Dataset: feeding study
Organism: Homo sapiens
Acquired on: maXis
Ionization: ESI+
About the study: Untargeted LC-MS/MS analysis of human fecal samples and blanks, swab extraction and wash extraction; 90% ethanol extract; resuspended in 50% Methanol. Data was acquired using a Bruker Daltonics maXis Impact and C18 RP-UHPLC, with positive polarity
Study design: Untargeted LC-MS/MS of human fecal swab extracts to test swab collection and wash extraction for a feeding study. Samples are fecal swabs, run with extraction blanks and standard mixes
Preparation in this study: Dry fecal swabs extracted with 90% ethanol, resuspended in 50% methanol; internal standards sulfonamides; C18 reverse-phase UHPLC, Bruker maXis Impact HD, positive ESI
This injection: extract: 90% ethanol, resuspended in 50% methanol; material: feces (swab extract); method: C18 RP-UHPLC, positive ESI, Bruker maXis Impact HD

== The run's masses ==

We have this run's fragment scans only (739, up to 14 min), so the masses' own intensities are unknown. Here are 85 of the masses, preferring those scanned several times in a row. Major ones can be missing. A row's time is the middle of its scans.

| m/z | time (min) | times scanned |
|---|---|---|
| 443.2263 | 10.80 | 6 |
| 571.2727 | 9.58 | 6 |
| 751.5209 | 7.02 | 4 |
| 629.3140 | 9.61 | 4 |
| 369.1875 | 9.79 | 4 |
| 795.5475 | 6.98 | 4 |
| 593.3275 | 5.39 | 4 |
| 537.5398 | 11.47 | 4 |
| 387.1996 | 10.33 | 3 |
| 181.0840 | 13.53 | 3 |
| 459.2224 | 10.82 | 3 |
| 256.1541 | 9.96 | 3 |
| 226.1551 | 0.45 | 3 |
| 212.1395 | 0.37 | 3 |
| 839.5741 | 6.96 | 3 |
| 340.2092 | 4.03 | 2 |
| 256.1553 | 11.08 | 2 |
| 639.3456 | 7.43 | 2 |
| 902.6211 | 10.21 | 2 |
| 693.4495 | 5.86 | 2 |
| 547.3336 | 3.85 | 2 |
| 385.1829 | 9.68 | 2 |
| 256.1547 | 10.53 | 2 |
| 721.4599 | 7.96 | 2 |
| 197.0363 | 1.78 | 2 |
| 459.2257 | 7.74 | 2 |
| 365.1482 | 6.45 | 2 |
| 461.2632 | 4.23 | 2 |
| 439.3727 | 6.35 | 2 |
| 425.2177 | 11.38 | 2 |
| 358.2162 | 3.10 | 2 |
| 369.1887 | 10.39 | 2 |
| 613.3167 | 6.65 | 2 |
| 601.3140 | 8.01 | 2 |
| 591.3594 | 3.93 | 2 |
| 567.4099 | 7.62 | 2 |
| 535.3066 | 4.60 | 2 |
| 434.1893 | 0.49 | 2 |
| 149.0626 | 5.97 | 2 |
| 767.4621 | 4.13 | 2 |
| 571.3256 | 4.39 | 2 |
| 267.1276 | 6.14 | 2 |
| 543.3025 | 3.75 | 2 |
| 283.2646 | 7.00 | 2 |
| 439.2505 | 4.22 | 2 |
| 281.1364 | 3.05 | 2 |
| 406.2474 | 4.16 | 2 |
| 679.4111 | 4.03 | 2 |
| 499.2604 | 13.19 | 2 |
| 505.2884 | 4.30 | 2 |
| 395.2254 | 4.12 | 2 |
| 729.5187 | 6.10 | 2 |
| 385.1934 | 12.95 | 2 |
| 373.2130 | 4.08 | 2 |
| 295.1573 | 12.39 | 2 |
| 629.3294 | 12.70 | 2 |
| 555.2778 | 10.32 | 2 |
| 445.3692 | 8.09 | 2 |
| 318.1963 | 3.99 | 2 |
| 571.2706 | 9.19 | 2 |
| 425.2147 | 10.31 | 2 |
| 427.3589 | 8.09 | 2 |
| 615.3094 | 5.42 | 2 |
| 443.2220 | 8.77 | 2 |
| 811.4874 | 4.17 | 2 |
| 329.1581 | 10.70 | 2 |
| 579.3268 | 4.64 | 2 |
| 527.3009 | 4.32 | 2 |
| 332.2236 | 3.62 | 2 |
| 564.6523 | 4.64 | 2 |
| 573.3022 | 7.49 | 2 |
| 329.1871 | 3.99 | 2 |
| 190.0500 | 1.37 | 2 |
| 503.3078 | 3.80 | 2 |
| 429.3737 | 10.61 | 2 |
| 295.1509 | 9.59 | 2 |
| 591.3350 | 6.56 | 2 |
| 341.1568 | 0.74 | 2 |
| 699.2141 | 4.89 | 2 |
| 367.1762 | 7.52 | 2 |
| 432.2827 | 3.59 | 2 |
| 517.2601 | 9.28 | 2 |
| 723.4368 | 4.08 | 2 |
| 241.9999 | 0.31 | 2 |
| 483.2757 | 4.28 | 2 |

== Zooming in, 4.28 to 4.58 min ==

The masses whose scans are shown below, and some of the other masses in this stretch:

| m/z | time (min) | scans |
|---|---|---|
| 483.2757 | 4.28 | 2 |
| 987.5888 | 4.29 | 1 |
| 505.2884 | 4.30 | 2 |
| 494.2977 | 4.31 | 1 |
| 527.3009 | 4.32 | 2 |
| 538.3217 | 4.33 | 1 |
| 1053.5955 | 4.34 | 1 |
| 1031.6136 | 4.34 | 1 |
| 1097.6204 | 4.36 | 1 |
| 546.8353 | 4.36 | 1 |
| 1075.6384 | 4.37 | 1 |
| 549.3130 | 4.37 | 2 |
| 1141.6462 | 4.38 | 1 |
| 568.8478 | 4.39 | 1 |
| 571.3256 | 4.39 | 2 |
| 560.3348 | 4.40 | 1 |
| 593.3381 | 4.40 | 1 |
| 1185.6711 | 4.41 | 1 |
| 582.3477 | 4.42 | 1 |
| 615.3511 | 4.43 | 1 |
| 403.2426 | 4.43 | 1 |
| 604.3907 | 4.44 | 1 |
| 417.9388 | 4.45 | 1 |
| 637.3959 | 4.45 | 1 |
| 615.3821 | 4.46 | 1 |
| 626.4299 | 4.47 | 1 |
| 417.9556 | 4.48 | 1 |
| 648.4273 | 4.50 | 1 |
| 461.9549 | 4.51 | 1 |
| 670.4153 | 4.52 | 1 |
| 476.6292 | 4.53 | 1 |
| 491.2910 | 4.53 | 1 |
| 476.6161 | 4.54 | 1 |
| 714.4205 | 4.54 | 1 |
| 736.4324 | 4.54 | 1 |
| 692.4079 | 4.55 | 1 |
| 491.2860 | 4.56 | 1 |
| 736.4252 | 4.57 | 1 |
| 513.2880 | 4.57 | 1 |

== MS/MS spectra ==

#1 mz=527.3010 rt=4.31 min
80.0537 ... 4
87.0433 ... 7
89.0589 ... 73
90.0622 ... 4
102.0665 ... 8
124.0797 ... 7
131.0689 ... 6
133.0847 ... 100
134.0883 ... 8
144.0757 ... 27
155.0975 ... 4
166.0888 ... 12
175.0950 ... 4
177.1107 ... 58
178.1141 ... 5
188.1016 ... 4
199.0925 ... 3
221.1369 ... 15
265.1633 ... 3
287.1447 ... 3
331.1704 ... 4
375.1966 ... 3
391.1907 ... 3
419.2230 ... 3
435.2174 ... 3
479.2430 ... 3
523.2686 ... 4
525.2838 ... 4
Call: By mass alone: 89.0589 C4H9O2+, 87.0433 C4H7O2+. Commonly read as 89.0589 (polyethylene glycol unit), though other structures fit.

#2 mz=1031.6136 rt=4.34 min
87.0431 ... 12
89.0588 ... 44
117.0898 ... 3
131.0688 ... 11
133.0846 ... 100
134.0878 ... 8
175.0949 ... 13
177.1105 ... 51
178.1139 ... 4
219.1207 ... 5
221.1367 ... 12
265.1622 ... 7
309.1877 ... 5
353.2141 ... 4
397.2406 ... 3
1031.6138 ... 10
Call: Ion formula probably C46H95O24+. Estimated probability 0.62.
Peaks: 87.0431 C4H7O2+; 89.0588 C4H9O2+; 131.0688 C6H11O3+; 133.0846 C6H13O3+; 175.0949 C8H15O4+; 177.1105 C8H17O4+; 219.1207 C10H19O5+; 221.1367 C10H21O5+; 265.1622 C12H25O6+; 309.1877 C14H29O7+; 1031.6138 C46H95O24+ precursor

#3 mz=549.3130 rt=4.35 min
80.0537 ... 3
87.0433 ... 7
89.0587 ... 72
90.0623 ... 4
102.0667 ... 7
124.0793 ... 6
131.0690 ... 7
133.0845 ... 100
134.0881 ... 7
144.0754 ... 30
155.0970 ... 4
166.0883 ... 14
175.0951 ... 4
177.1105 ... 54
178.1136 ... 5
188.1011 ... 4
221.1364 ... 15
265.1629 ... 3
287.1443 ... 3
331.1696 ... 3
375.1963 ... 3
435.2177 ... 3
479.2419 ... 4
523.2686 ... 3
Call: Ion C23H49O14+, likely [M+H]+ of C23H48O14; structure open. Estimated probability 0.83. Class: Organooxygen compounds.
Peaks: 87.0433 C4H7O2+; 89.0587 C4H9O2+; 131.0690 C6H11O3+; 133.0845 C6H13O3+; 177.1105 C8H17O4+; 221.1364 C10H21O5+
Possible structures for C23H48O14 [M+H]+ (probability): OCCOCCOCCOCCOCCOC(CO)(CO)OCCOCCOCCOCCOCCO, p=0.18; something else, p=0.82

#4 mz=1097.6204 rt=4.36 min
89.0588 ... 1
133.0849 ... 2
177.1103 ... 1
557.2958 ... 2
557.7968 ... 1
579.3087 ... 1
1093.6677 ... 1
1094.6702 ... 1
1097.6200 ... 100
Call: Elutes with scan 3, and the two masses fit one molecule, C23H48O14, as [M+H]+ there and [2M+H]+ here. From this scan alone: Ion formula probably C48H98NaO25+. This ion alone may not settle the call.

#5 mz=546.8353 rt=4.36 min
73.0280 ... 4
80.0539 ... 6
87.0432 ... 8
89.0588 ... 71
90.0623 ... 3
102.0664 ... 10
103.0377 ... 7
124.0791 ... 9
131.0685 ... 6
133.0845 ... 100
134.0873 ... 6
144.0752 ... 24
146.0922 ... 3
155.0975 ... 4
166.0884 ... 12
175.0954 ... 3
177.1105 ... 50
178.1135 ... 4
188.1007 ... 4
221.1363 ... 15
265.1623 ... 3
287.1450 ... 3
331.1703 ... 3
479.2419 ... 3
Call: By mass alone: 144.0752 C5H10N3O2+, 103.0377 C4H7O3+, 89.0588 C4H9O2+, 87.0432 C4H7O2+. Commonly read as 89.0588 (polyethylene glycol unit), though other structures fit.

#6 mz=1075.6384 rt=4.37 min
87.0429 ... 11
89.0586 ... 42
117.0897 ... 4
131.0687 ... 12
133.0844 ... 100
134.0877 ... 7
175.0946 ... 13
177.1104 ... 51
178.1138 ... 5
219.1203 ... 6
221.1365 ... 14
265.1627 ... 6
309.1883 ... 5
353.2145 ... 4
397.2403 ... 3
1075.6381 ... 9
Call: Ion formula probably C48H99O25+. Estimated probability 0.82.
Peaks: 87.0429 C4H7O2+; 89.0586 C4H9O2+; 131.0687 C6H11O3+; 133.0844 C6H13O3+; 175.0946 C8H15O4+; 177.1104 C8H17O4+; 219.1203 C10H19O5+; 221.1365 C10H21O5+; 265.1627 C12H25O6+; 309.1883 C14H29O7+; 353.2145 C16H33O8+; 1075.6381 C48H99O25+ precursor

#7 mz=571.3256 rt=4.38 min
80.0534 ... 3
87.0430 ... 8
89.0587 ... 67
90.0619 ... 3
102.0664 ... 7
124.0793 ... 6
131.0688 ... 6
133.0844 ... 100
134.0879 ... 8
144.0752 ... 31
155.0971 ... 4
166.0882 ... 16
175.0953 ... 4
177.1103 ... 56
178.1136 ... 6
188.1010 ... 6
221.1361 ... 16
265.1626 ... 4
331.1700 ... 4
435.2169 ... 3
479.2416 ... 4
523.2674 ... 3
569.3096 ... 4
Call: By mass alone: 144.0752 C5H10N3O2+, 89.0587 C4H9O2+, 87.0430 C4H7O2+. Commonly read as 89.0587 (polyethylene glycol unit), though other structures fit.

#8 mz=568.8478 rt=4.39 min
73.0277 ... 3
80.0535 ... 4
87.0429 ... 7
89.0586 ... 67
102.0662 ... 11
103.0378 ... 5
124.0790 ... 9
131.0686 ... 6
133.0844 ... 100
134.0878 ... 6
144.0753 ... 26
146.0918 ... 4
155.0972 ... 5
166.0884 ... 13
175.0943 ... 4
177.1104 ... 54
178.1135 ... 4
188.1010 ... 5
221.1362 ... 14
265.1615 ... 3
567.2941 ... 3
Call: By mass alone: 144.0753 C5H10N3O2+, 103.0378 C4H7O3+, 89.0586 C4H9O2+, 87.0429 C4H7O2+. Commonly read as 89.0586 (polyethylene glycol unit), though other structures fit.

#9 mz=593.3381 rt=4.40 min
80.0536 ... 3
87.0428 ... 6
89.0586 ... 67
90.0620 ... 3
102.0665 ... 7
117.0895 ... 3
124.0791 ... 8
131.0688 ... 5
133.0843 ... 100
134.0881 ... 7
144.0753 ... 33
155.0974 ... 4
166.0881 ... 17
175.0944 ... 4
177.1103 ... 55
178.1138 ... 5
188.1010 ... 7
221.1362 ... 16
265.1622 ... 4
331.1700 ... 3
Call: Ion formula probably C33H45N4O6+. This scan alone may not settle the call. Estimated probability 0.62.
Peaks: 102.0665 C3H8N3O+; 144.0753 C5H10N3O2+; 188.1010 C7H14N3O3+
Possible structures for C33H44N4O6 [M+H]+ (probability): Urobilinogen, CCC1=C(C)C(Cc2[nH]c(Cc3[nH]c(CC4NC(=O)C(C)=C4CC)c(C)c3CCC(=O)O)c(CCC(=O)O)c2C)NC1=O, p=0.26; something else, p=0.74

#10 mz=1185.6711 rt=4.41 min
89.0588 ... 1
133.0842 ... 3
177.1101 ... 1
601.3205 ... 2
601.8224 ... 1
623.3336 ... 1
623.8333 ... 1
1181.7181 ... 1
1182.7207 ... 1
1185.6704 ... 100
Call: Ion formula probably C66H89N8O12+. This ion alone may not settle the call.

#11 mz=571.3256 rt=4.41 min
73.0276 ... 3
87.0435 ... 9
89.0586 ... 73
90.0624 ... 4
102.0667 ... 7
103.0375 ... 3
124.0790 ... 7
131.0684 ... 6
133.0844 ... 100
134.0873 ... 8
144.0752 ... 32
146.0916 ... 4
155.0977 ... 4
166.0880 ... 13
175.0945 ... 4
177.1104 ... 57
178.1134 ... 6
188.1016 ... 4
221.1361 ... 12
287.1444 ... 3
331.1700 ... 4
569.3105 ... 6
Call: By mass alone: 144.0752 C5H10N3O2+, 89.0586 C4H9O2+, 87.0435 C4H7O2+. Commonly read as 89.0586 (polyethylene glycol unit), though other structures fit.

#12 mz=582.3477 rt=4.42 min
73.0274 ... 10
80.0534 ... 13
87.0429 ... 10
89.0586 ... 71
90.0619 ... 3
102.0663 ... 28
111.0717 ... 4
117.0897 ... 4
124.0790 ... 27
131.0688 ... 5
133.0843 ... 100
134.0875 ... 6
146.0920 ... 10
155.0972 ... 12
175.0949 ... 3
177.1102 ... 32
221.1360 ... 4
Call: By mass alone: 89.0586 C4H9O2+, 87.0429 C4H7O2+, 73.0274 C3H5O2+. Commonly read as 89.0586 (polyethylene glycol unit), though other structures fit.

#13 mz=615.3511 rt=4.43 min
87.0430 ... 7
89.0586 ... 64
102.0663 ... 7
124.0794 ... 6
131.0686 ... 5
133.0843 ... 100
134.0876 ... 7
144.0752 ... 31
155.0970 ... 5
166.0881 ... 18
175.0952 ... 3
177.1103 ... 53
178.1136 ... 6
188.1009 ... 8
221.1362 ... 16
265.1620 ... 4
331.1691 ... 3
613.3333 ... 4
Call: By mass alone: 144.0752 C5H10N3O2+, 89.0586 C4H9O2+, 87.0430 C4H7O2+. Commonly read as 89.0586 (polyethylene glycol unit), though other structures fit.

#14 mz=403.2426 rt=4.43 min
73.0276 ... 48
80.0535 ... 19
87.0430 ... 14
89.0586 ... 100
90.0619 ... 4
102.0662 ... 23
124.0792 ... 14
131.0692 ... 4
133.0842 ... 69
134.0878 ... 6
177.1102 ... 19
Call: By mass alone: 89.0586 C4H9O2+, 87.0430 C4H7O2+, 73.0276 C3H5O2+. Commonly read as 89.0586 (polyethylene glycol unit), though other structures fit.

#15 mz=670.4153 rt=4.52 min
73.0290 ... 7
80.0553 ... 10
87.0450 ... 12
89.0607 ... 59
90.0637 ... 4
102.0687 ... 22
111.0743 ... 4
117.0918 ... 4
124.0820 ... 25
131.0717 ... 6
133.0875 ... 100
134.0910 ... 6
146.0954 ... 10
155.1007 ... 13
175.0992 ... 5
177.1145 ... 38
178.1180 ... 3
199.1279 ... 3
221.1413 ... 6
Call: By mass alone: 89.0607 C4H9O2+, 87.0450 C4H7O2+, 73.0290 C3H5O2+. Commonly read as 89.0607 (polyethylene glycol unit), though other structures fit.

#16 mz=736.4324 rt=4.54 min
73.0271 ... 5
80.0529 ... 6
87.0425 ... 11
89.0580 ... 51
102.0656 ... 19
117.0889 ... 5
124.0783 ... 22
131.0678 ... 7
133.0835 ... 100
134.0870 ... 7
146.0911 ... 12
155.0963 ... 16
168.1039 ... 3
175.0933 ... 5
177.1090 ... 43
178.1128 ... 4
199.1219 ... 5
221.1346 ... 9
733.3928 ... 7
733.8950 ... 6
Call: By mass alone: 146.0911 C5H12N3O2+, 89.0580 C4H9O2+, 87.0425 C4H7O2+, 73.0271 C3H5O2+. Commonly read as 89.0580 (polyethylene glycol unit), though other structures fit.

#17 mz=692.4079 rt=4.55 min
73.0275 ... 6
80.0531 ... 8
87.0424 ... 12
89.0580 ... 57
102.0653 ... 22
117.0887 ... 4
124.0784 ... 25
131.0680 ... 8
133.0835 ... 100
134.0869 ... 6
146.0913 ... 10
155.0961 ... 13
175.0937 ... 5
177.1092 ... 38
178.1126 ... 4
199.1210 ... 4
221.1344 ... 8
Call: By mass alone: 89.0580 C4H9O2+, 87.0424 C4H7O2+, 73.0275 C3H5O2+. Commonly read as 89.0580 (polyethylene glycol unit), though other structures fit.

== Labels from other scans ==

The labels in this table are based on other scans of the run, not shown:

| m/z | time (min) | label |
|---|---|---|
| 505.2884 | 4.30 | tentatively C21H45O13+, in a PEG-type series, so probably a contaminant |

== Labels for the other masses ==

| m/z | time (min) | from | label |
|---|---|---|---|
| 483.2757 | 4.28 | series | likely a PEG-type polymer or detergent, one of a series 44.026 Da apart in neutral mass |
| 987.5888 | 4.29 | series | likely a PEG-type polymer or detergent, one of a series 44.026 Da apart in neutral mass |
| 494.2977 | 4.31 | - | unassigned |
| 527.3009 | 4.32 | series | likely a PEG-type polymer or detergent, one of a series 44.026 Da apart in neutral mass |
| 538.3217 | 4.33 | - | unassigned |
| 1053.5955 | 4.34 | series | likely a PEG-type polymer or detergent, one of a series 44.026 Da apart in neutral mass |
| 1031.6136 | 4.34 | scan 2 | tentatively C46H95O24+, in a PEG-type series, so probably a contaminant |
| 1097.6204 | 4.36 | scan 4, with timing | tentatively C48H98NaO25+, though it may just be [2M+H]+ of the molecule that gives 549.3130 (C23H48O14) |
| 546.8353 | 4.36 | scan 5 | unassigned |
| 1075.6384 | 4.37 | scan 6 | tentatively C48H99O25+, in a PEG-type series, so probably a contaminant |
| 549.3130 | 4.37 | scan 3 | probably C23H48O14 [M+H]+, in a PEG-type series, so probably a contaminant |
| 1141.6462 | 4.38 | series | likely a PEG-type polymer or detergent, one of a series 44.026 Da apart in neutral mass |
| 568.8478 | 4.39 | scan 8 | unassigned |
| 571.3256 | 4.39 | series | likely a PEG-type polymer or detergent, one of a series 44.026 Da apart in neutral mass |
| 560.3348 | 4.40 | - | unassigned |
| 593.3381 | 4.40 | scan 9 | tentatively C33H45N4O6+ |
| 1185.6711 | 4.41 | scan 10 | tentatively C66H89N8O12+ |
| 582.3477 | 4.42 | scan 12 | unassigned |
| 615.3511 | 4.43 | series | likely a PEG-type polymer or detergent, one of a series 44.026 Da apart in neutral mass |
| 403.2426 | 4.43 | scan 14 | unassigned |
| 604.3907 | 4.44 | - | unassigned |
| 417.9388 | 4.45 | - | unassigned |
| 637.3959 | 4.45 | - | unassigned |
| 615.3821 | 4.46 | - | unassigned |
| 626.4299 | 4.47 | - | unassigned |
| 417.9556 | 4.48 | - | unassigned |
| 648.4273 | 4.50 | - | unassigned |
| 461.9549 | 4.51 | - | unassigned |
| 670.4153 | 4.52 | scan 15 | unassigned |
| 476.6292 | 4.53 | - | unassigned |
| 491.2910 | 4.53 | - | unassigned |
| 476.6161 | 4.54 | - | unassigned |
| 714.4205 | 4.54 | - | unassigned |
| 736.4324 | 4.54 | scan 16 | unassigned |
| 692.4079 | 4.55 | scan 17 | unassigned |
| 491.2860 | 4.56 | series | likely a PEG-type polymer or detergent, one of a series 44.026 Da apart in neutral mass |
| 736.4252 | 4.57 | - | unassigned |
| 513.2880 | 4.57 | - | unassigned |